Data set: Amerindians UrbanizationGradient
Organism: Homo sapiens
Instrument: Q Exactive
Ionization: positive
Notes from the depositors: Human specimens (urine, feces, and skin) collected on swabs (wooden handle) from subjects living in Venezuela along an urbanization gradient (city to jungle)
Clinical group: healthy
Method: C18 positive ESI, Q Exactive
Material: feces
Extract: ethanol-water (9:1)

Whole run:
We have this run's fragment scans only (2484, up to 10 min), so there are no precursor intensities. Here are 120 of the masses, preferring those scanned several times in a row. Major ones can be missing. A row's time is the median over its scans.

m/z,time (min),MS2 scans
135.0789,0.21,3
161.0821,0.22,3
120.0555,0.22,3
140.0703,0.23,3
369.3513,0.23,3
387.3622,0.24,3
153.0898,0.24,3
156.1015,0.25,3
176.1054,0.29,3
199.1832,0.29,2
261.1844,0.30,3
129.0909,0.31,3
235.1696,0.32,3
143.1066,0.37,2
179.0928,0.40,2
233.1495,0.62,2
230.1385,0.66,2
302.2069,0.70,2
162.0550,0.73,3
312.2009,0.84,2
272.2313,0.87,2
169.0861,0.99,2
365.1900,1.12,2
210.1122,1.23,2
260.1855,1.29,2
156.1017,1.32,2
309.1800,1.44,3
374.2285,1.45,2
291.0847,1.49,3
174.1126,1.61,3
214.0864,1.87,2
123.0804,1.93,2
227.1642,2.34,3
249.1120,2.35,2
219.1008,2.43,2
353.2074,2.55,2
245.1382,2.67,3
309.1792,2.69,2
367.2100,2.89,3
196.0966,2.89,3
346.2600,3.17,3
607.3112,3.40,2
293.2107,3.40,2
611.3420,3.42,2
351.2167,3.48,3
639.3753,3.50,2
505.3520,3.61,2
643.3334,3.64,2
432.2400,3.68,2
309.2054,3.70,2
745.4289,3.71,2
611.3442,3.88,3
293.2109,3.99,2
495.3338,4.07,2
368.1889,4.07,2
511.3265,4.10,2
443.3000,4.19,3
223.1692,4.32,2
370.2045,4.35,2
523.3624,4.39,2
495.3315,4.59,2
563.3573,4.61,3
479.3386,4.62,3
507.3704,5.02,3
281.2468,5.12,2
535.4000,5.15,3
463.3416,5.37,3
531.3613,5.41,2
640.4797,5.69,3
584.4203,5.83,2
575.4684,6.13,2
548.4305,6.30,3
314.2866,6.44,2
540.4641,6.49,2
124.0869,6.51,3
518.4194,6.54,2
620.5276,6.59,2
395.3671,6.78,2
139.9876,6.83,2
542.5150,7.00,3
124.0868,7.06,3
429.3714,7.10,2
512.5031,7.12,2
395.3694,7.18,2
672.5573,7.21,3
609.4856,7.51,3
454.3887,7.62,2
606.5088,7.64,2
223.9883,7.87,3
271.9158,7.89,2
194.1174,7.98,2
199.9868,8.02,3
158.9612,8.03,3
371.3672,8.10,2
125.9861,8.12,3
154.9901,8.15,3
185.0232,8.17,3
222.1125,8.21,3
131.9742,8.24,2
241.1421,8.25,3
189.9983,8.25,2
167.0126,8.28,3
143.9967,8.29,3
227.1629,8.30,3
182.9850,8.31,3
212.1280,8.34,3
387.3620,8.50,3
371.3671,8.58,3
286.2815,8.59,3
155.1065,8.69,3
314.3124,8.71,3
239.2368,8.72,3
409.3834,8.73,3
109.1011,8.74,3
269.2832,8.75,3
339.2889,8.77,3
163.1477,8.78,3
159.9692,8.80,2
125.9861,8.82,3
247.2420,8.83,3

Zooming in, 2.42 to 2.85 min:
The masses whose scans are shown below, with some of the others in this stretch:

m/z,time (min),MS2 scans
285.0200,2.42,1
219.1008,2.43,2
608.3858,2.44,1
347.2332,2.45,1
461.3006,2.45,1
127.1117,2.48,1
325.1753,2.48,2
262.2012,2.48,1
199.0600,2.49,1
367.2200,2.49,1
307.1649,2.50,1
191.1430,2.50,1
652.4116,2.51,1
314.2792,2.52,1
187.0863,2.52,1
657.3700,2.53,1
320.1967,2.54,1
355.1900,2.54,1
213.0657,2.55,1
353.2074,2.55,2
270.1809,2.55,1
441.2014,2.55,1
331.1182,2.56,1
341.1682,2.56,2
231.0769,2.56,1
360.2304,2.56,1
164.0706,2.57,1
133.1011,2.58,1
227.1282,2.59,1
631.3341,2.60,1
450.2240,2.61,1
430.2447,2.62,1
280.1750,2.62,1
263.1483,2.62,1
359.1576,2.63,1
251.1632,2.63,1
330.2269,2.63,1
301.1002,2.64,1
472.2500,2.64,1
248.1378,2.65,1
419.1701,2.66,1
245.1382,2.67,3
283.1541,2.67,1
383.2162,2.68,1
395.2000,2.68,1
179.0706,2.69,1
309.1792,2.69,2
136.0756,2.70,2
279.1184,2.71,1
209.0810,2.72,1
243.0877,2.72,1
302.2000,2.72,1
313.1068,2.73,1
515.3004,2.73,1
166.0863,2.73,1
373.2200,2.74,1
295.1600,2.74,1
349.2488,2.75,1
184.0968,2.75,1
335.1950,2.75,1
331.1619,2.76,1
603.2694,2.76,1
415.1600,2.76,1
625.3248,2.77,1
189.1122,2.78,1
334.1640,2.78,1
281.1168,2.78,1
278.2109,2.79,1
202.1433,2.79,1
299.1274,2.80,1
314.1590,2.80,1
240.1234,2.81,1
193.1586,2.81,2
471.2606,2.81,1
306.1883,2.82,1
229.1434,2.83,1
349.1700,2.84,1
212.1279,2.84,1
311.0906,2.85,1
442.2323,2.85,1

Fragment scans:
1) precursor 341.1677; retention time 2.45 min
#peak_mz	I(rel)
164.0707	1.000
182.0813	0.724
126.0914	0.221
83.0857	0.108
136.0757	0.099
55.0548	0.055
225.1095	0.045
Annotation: By mass alone: 83.0857 C6H11+, 55.0548 C4H7+.

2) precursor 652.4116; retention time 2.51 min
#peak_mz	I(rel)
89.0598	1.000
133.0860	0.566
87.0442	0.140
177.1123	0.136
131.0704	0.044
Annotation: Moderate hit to HO-PEG14-OH, OCCOCCOCCOCCOCCOCCOCCOCCOCCOCCOCCOCCOCCOCCO; C28H58O15 as [M+NH4]+. The formula is firmer than the structure.
Peak formulas, by exact mass:
  177.1123 C8H17O4+
  131.0704 C6H11O3+
  89.0598 C4H9O2+
  87.0442 C4H7O2+

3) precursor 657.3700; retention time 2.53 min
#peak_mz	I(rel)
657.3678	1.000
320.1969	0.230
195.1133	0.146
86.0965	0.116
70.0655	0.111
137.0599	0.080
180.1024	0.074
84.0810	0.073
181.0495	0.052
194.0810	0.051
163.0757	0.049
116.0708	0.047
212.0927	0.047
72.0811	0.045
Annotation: Elutes with scan 2, and the two masses fit one molecule, C28H58O15, as [M+NH4]+ there and [M+Na]+ here. Going by this scan only: By mass alone: 116.0708 C5H10NO2+, 86.0965 C5H12N+, 84.0810 C5H10N+, 72.0811 C4H10N+, 70.0655 C4H8N+. Often a marker: 86.0965 (leucine or isoleucine immonium), 84.0810 (lysine or pipecolate immonium), 70.0655 (proline immonium); isomers are possible.

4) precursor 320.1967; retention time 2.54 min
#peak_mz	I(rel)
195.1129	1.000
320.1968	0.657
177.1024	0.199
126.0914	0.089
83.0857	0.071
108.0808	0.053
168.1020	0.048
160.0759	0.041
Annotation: Formula only (level 4): ion C17H26N3O3+; adduct uncertain.
Peak formulas, by exact mass:
  320.1968 C17H26N3O3+ precursor
  195.1129 C10H15N2O2+
  177.1024 C10H13N2O+
  168.1020 C9H14NO2+
  160.0759 C10H10NO+
  126.0914 C7H12NO+
  108.0808 C7H10N+
  83.0857 C6H11+

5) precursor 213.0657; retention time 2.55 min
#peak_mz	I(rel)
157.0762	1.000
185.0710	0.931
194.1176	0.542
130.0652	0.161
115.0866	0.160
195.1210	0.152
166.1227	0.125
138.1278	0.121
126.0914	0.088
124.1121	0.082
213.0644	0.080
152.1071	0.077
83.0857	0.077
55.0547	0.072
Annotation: Likely formula C12H8N2O2 ([M+H]+, ion C12H9N2O2+). Estimated probability 0.93.
Possible structures for C12H8N2O2 [M+H]+ (probability):
  0.22 2-Amino-3H-phenoxazin-3-one, Nc1cc2nc3ccccc3oc-2cc1=O
  0.03 6-aminophenoxazin-3-one, Nc1cccc2nc3ccc(=O)cc-3oc12
  0.03 O=c1ccc2nc3cccc(O)c3[nH]c-2c1 (in silico)
  0.72 not listed
Peak formulas, by exact mass:
  213.0644 C12H9N2O2+ precursor
  185.0710 C11H9N2O+ loss of CO
  157.0762 C10H9N2+ loss of C2O2
  130.0652 C9H8N+ loss of C3HNO2

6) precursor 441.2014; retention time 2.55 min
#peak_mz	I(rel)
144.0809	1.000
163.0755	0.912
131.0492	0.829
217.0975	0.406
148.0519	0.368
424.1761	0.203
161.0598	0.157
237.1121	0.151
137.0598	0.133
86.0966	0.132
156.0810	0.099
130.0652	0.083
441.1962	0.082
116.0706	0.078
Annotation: Best ion formula, uncertain: C24H29N2O6+. Estimated probability 0.69.
Peak formulas, by exact mass:
  424.1761 C24H26NO6+ loss of NH3
  237.1121 C13H17O4+
  217.0975 C12H13N2O2+
  163.0755 C10H11O2+
  161.0598 C10H9O2+
  156.0810 C11H10N+
  148.0519 C9H8O2+•
  144.0809 C10H10N+
  137.0598 C8H9O2+
  131.0492 C9H7O+
  130.0652 C9H8N+
  116.0706 C5H10NO2+
  86.0966 C5H12N+

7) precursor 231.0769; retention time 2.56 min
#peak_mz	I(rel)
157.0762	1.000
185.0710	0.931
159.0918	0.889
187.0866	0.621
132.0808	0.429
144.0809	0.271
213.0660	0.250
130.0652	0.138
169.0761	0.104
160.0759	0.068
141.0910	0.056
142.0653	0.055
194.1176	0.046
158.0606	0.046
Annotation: The ion is C12H11N2O3+. Estimated probability 0.93.
Peak formulas, by exact mass:
  213.0660 C12H9N2O2+ loss of H2O
  187.0866 C11H11N2O+ loss of CO2
  185.0710 C11H9N2O+ loss of CH2O2
  169.0761 C11H9N2+ loss of CH2O3
  160.0759 C10H10NO+ loss of C2HNO2
  159.0918 C10H11N2+ loss of C2O3
  158.0606 C10H8NO+ loss of C2H3NO2
  157.0762 C10H9N2+ loss of C2H2O3
  144.0809 C10H10N+ loss of C2HNO3
  142.0653 C10H8N+ loss of C2H3NO3
  132.0808 C9H10N+ loss of C3HNO3
  130.0652 C9H8N+

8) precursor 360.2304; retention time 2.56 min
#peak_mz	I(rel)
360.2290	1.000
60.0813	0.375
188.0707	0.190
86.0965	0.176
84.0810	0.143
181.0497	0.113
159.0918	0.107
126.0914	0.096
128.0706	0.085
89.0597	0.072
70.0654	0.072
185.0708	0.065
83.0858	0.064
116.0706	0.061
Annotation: Best ion formula, uncertain: C20H30N3O3+. This scan alone may not settle the call. Estimated probability 0.51.
Peak formulas, by exact mass:
  360.2290 C20H30N3O3+ precursor
  188.0707 C11H10NO2+
  185.0708 C11H9N2O+
  181.0497 C7H7N3O3+•
  159.0918 C10H11N2+
  128.0706 C6H10NO2+
  126.0914 C7H12NO+
  116.0706 C5H10NO2+
  86.0965 C5H12N+
  84.0810 C5H10N+
  83.0858 C6H11+
  70.0654 C4H8N+
  60.0813 C3H10N+

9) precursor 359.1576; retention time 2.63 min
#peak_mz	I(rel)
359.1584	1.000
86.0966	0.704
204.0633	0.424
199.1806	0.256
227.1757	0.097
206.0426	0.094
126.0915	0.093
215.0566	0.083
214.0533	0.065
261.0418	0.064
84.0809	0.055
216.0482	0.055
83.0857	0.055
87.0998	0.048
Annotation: Best ion formula, uncertain: C17H24N2NaO5+. Estimated probability 0.59.
Peak formulas, by exact mass:
  359.1584 C17H24N2NaO5+ precursor
  215.0566 C10H10NNaO3+•
  206.0426 C8H9NNaO4+
  204.0633 C9H11NNaO3+
  126.0915 C7H12NO+
  86.0966 C5H12N+
  84.0809 C5H10N+
  83.0857 C6H11+

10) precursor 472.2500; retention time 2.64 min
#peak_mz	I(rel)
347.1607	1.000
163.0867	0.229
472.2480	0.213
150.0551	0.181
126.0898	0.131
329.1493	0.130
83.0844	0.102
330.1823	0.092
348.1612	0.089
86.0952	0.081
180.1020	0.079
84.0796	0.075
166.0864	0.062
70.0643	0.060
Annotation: By mass alone: 86.0952 C5H12N+, 84.0796 C5H10N+, 83.0844 C6H11+, 70.0643 C4H8N+.

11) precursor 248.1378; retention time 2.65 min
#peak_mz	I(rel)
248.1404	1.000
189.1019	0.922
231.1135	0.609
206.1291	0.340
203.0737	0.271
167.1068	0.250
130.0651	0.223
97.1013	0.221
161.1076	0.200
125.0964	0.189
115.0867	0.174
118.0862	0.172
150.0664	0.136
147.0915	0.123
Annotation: Formula candidates: C13H18N3O2+, score 0.66. The first would be C13H17N3O2 as [M+H]+. Assuming C13H18N3O2+: assigned product ions: 231.1135 C13H15N2O2+, 206.1291 C11H16N3O+, 189.1019 C11H13N2O+, 167.1068 C10H15O2+, 161.1076 C10H13N2+, 150.0664 C7H8N3O+, 147.0915 C9H11N2+, 130.0651 C9H8N+, 125.0964 C8H13O+, 118.0862 C5H12NO2+, 115.0867 C5H11N2O+, 97.1013 C7H13+.

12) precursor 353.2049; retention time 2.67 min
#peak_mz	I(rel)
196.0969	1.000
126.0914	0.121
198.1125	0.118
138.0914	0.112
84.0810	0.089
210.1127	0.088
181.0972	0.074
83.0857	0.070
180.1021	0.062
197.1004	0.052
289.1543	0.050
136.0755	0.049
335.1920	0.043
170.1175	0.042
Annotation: Likely formula C18H28N2O5 ([M+H]+, ion C18H29N2O5+). Estimated probability 0.75.
Peak formulas, by exact mass:
  289.1543 C16H21N2O3+
  210.1127 C11H16NO3+
  198.1125 C10H16NO3+
  196.0969 C10H14NO3+
  181.0972 C9H13N2O2+
  180.1021 C10H14NO2+
  170.1175 C9H16NO2+
  138.0914 C8H12NO+
  136.0755 C8H10NO+
  126.0914 C7H12NO+
  84.0810 C5H10N+
  83.0857 C6H11+

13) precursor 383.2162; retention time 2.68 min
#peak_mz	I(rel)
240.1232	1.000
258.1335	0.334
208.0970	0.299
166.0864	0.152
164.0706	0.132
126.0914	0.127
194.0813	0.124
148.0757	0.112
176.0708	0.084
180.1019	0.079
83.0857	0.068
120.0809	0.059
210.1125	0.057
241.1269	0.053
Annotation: Best ion formula, uncertain: C19H31N2O6+. Estimated probability 0.68.
Peak formulas, by exact mass:
  258.1335 C12H20NO5+
  240.1232 C12H18NO4+
  210.1125 C11H16NO3+
  208.0970 C11H14NO3+
  194.0813 C10H12NO3+
  180.1019 C10H14NO2+
  176.0708 C10H10NO2+
  166.0864 C9H12NO2+
  164.0706 C9H10NO2+
  148.0757 C9H10NO+
  126.0914 C7H12NO+
  120.0809 C8H10N+
  83.0857 C6H11+

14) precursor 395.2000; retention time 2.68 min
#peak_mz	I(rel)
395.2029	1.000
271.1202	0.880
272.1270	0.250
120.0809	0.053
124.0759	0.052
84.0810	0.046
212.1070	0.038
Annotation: By mass alone: 120.0809 C8H10N+, 84.0810 C5H10N+.

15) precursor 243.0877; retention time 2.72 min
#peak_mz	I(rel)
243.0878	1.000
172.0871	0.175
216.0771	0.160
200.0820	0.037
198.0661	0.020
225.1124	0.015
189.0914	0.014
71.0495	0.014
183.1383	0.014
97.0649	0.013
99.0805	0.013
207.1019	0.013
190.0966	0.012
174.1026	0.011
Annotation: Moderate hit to lumichrome, Cc1cc2nc3nc(O)nc(O)c3nc2cc1C; C12H10N4O2 as [M+H]+. The formula is firmer than the structure. Compound class: Organoheterocyclic compounds > Pteridines and derivatives.
Peak formulas, by exact mass:
  243.0878 C12H11N4O2+ precursor
  216.0771 C11H10N3O2+ loss of HCN
  200.0820 C11H10N3O+ loss of HNCO
  198.0661 C11H8N3O+ loss of CH3NO
  172.0871 C10H10N3+ loss of C2HNO2

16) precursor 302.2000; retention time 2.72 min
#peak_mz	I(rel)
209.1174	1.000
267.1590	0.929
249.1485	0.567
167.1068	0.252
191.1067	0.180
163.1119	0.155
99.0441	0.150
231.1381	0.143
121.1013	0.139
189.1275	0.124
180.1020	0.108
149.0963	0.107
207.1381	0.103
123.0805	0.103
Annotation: Unassigned.

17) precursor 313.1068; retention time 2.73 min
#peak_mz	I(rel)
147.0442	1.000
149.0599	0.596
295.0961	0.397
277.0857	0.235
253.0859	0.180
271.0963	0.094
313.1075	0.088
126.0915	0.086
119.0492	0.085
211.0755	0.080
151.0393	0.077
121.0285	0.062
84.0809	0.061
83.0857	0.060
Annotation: The ion is C18H17O5+. Estimated probability 1.00.
Peak formulas, by exact mass:
  313.1075 C18H17O5+ precursor
  295.0961 C18H15O4+ loss of H2O
  277.0857 C18H13O3+ loss of 2 H2O
  271.0963 C16H15O4+ loss of C2H2O
  253.0859 C16H13O3+ loss of C2H4O2
  211.0755 C14H11O2+
  151.0393 C8H7O3+
  149.0599 C9H9O2+
  147.0442 C9H7O2+
  121.0285 C7H5O2+
  119.0492 C8H7O+
  83.0857 C6H11+

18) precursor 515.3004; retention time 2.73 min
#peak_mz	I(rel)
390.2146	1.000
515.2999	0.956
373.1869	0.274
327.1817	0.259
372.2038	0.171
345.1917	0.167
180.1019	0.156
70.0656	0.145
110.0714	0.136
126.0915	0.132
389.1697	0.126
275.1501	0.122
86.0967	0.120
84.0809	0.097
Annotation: By mass alone: 86.0967 C5H12N+, 84.0809 C5H10N+, 70.0656 C4H8N+.

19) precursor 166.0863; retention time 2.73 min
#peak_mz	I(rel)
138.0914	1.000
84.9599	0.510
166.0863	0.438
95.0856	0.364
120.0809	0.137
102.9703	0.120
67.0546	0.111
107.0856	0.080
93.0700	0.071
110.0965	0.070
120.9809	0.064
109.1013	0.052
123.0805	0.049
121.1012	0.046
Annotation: The ion is C9H12NO2+. Estimated probability 0.99.
Peak formulas, by exact mass:
  166.0863 C9H12NO2+ precursor
  138.0914 C8H12NO+ loss of CO
  123.0805 C8H11O+ loss of HNCO
  120.0809 C8H10N+ loss of CH2O2
  110.0965 C7H12N+ loss of C2O2
  107.0856 C8H11+ loss of CHNO2
  95.0856 C7H11+ loss of C2HNO2
  93.0700 C7H9+ loss of C2H3NO2
  67.0546 C5H7+ loss of C4H5NO2

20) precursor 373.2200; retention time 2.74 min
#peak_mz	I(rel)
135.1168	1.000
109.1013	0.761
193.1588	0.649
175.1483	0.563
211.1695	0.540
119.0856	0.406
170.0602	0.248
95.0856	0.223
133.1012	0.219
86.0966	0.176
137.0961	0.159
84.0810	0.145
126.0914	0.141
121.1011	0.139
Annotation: Mass differences fit C6H10O5 to 211.1695, C6H12O6 to 193.1588. By mass alone: 119.0856 C9H11+, 109.1013 C8H13+, 95.0856 C7H11+, 86.0966 C5H12N+, 84.0810 C5H10N+. Often a marker: 86.0966 (leucine or isoleucine immonium); isomers are possible.

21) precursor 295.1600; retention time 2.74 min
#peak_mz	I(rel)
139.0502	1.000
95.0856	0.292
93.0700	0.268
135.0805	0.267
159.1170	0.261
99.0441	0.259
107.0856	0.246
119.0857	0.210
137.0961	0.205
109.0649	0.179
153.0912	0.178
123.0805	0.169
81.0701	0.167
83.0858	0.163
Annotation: By mass alone: 95.0856 C7H11+, 93.0700 C7H9+, 83.0858 C6H11+, 81.0701 C6H9+.

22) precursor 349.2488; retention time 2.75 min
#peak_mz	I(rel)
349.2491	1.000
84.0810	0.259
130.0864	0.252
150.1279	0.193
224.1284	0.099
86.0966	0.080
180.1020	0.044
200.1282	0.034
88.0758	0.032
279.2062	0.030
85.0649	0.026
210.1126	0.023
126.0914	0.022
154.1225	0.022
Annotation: Formula candidates: C20H33N2O3+, score 0.65. The first would be C20H32N2O3 as [M+H]+. Assuming C20H33N2O3+: assigned ions: 279.2062 C16H27N2O2+, 224.1284 C12H18NO3+, 210.1126 C11H16NO3+, 200.1282 C10H18NO3+, 180.1020 C10H14NO2+, 154.1225 C9H16NO+, 150.1279 C10H16N+, 130.0864 C6H12NO2+, 126.0914 C7H12NO+, 88.0758 C4H10NO+, 86.0966 C5H12N+, 85.0649 C5H9O+, 84.0810 C5H10N+.

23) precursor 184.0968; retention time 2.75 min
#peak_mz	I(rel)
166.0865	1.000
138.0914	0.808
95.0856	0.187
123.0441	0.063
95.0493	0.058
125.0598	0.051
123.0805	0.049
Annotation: The ion is C9H14NO3+. Estimated probability 1.00.
Peak formulas, by exact mass:
  166.0865 C9H12NO2+ loss of H2O
  138.0914 C8H12NO+ loss of CH2O2
  125.0598 C7H9O2+ loss of C2H5NO
  123.0805 C8H11O+ loss of CH3NO2
  123.0441 C7H7O2+ loss of C2H7NO
  95.0856 C7H11+ loss of C2H3NO3
  95.0493 C6H7O+ loss of C3H7NO2

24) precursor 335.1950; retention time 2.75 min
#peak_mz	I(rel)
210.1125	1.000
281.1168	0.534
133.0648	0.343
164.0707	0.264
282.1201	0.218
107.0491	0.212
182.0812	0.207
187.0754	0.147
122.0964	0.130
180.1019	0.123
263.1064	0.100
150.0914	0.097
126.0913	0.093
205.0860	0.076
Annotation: By mass alone: 122.0964 C8H12N+.

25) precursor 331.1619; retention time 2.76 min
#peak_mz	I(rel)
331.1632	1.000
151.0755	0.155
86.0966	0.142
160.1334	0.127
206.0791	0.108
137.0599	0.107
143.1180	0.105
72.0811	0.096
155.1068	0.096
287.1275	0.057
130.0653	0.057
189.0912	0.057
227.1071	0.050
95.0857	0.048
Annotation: By mass alone: 130.0653 C9H8N+, 95.0857 C7H11+, 86.0966 C5H12N+, 72.0811 C4H10N+. Often a marker: 130.0653 (indole methylene), 86.0966 (leucine or isoleucine immonium); isomers are possible.

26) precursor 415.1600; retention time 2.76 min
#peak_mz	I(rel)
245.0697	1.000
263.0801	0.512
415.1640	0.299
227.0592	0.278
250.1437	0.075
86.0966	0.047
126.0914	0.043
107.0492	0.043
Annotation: Formula candidates: C20H23N4O6+, score 0.48.

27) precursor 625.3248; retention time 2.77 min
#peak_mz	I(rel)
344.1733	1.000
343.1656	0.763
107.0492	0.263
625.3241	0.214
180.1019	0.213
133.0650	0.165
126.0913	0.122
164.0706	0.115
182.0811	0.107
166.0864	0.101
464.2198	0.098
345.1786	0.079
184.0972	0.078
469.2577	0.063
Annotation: Likely formula C33H44N4O8 ([M+H]+, ion C33H45N4O8+). Estimated probability 0.88. Likely class: Tetrapyrroles and derivatives.
Peak formulas, by exact mass:
  625.3241 C33H45N4O8+ precursor
  343.1656 C19H23N2O4+
  184.0972 C9H14NO3+
  182.0811 C9H12NO3+
  180.1019 C10H14NO2+
  166.0864 C9H12NO2+
  164.0706 C9H10NO2+
  133.0650 C9H9O+
  126.0913 C7H12NO+
  107.0492 C7H7O+

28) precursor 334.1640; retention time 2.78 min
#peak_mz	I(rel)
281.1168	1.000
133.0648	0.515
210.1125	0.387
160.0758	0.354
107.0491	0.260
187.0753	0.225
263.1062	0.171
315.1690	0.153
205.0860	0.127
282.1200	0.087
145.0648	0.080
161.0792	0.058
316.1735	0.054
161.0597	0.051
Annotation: The ion is C18H24NO5+. Estimated probability 0.99.
Peak formulas, by exact mass:
  281.1168 C18H17O3+ loss of 2 H2O + NH3
  263.1062 C18H15O2+
  210.1125 C11H16NO3+
  205.0860 C12H13O3+
  187.0753 C12H11O2+
  161.0597 C10H9O2+
  160.0758 C10H10NO+
  145.0648 C10H9O+
  133.0648 C9H9O+
  107.0491 C7H7O+

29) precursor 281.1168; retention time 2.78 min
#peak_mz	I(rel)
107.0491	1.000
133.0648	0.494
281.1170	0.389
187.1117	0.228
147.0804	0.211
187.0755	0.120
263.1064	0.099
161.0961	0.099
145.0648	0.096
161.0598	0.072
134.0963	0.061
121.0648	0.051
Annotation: The ion is C18H17O3+. Estimated probability 1.00.
Peak formulas, by exact mass:
  281.1170 C18H17O3+ precursor
  263.1064 C18H15O2+ loss of H2O
  187.0755 C12H11O2+ loss of C6H6O
  161.0961 C11H13O+
  161.0598 C10H9O2+
  147.0804 C10H11O+
  145.0648 C10H9O+
  133.0648 C9H9O+
  121.0648 C8H9O+
  107.0491 C7H7O+

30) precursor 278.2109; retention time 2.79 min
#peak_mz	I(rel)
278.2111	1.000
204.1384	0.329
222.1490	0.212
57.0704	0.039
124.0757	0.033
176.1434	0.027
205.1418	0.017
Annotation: Likely formula C17H27NO2 ([M+H]+, ion C17H28NO2+). Estimated probability 0.92.
Peak formulas, by exact mass:
  278.2111 C17H28NO2+ precursor
  222.1490 C13H20NO2+ loss of C4H8
  204.1384 C13H18NO+ loss of C4H10O
  176.1434 C12H18N+
  124.0757 C7H10NO+
  57.0704 C4H9+

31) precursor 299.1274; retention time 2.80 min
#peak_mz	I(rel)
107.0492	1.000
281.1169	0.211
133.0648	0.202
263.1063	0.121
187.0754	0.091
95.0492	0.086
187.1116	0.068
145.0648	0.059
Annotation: C18H18O4, [M+H]+: Enterolactone or an isomer (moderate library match). O=C1OCC(Cc2cccc(O)c2)C1Cc1cccc(O)c1.
Peak formulas, by exact mass:
  281.1169 C18H17O3+ loss of H2O
  263.1063 C18H15O2+ loss of 2 H2O
  187.0754 C12H11O2+
  145.0648 C10H9O+
  133.0648 C9H9O+
  107.0492 C7H7O+

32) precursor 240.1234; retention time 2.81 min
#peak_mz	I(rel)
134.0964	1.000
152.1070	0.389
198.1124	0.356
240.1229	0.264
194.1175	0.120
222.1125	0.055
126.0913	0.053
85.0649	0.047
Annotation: Likely formula C12H17NO4 ([M+H]+, ion C12H18NO4+). Estimated probability 0.85.
Peak formulas, by exact mass:
  240.1229 C12H18NO4+ precursor
  222.1125 C12H16NO3+ loss of H2O
  198.1124 C10H16NO3+ loss of C2H2O
  194.1175 C11H16NO2+ loss of CH2O2
  152.1070 C9H14NO+ loss of C3H4O3
  134.0964 C9H12N+
  126.0913 C7H12NO+
  85.0649 C5H9O+

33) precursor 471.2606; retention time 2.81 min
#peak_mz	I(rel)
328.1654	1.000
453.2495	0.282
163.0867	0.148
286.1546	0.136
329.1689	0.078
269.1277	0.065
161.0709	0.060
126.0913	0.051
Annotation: Mass differences fit H2O to 453.2495. Formula candidates: C25H35N4O5+, score 0.16; C23H40N2O6P+, score 0.08.

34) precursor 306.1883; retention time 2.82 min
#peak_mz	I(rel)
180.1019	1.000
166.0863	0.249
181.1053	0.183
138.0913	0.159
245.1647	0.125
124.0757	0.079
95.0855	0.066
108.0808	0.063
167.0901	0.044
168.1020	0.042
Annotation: Best ion formula, uncertain: C17H25N2O3+. The selected precursor is its M+1 isotope peak. Estimated probability 0.51.

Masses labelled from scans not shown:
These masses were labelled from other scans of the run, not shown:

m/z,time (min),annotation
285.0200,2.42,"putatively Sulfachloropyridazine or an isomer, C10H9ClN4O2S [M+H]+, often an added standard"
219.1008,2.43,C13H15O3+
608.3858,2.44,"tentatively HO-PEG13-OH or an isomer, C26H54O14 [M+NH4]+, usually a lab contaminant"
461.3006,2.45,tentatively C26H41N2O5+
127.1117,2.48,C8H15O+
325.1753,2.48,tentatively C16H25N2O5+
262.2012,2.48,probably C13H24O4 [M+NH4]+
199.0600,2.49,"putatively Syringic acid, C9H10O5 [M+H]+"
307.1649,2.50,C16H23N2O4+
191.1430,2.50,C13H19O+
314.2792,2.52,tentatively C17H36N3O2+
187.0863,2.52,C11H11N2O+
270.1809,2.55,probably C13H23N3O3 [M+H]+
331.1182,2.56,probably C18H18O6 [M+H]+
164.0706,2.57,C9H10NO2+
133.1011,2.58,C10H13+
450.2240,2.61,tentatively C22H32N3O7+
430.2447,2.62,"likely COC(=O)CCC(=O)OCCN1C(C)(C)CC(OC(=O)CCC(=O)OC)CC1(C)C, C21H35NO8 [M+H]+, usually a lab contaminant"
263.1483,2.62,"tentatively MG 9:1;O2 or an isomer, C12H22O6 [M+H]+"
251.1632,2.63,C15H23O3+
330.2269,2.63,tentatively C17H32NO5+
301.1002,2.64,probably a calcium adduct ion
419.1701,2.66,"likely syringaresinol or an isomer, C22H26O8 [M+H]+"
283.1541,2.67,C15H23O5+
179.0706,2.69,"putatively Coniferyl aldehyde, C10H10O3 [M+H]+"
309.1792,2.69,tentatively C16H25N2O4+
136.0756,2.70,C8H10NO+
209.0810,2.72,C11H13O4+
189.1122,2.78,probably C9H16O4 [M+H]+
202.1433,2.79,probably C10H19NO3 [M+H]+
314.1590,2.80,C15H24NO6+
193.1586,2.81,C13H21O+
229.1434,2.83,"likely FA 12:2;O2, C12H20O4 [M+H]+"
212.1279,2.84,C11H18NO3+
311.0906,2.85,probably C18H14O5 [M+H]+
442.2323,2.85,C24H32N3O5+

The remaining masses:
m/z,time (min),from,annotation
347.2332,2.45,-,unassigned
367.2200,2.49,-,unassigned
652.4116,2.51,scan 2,"tentatively HO-PEG14-OH or an isomer, C28H58O15 [M+NH4]+, usually a lab contaminant"
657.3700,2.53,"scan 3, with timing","probably [M+Na]+ of the molecule that gives 652.4116 (tentatively HO-PEG14-OH or an isomer), usually a lab contaminant"
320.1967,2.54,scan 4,C17H26N3O3+
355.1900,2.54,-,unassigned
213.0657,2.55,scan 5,probably C12H8N2O2 [M+H]+
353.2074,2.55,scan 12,probably C18H28N2O5 [M+H]+
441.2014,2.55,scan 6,tentatively C24H29N2O6+
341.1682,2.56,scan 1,unassigned
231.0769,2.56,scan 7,C12H11N2O3+
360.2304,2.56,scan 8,tentatively C20H30N3O3+
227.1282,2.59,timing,probably [M+H-2H2O]+ of the molecule that gives 263.1483 (tentatively MG 9:1;O2 or an isomer)
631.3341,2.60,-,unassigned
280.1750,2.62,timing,probably [M+NH4]+ of the molecule that gives 263.1483 (tentatively MG 9:1;O2 or an isomer)
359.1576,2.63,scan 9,tentatively C17H24N2NaO5+
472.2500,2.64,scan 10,unassigned
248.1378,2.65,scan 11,unassigned
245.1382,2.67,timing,probably [M+H-H2O]+ of the molecule that gives 263.1483 (tentatively MG 9:1;O2 or an isomer)
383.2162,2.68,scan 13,tentatively C19H31N2O6+
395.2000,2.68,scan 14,unassigned
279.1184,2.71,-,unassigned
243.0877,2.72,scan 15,"tentatively lumichrome or an isomer, C12H10N4O2 [M+H]+"
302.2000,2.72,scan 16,unassigned
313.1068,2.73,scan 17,C18H17O5+
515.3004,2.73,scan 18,unassigned
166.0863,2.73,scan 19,C9H12NO2+
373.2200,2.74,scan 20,unassigned
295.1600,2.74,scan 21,unassigned
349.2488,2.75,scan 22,unassigned
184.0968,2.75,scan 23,C9H14NO3+
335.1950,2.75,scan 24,unassigned
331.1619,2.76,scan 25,unassigned
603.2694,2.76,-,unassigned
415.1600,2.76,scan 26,unassigned
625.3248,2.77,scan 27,probably C33H44N4O8 [M+H]+
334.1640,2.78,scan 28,C18H24NO5+
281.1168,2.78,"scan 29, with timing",probably [M+H-H2O]+ of the molecule that gives 299.1274 (tentatively Enterolactone or an isomer)
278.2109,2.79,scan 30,probably C17H27NO2 [M+H]+
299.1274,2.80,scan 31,"tentatively Enterolactone or an isomer, C18H18O4 [M+H]+"
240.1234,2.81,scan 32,probably C12H17NO4 [M+H]+
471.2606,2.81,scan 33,unassigned
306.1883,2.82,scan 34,perhaps an isotope peak of C17H25N2O3+
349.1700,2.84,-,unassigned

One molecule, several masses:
- At 2.51 min, 2 masses probably come from one molecule, tentatively HO-PEG14-OH or an isomer (C28H58O15), usually a lab contaminant: 652.4116 [M+NH4]+ and 657.3700 [M+Na]+.
- At 2.62 min, 4 masses probably come from one molecule, tentatively MG 9:1;O2 or an isomer (C12H22O6): 263.1483 [M+H]+, 280.1750 [M+NH4]+, 245.1382 [M+H-H2O]+ and 227.1282 [M+H-2H2O]+.
- At 2.80 min, 2 masses probably come from one molecule, tentatively Enterolactone or an isomer (C18H18O4): 299.1274 [M+H]+ and 281.1168 [M+H-H2O]+.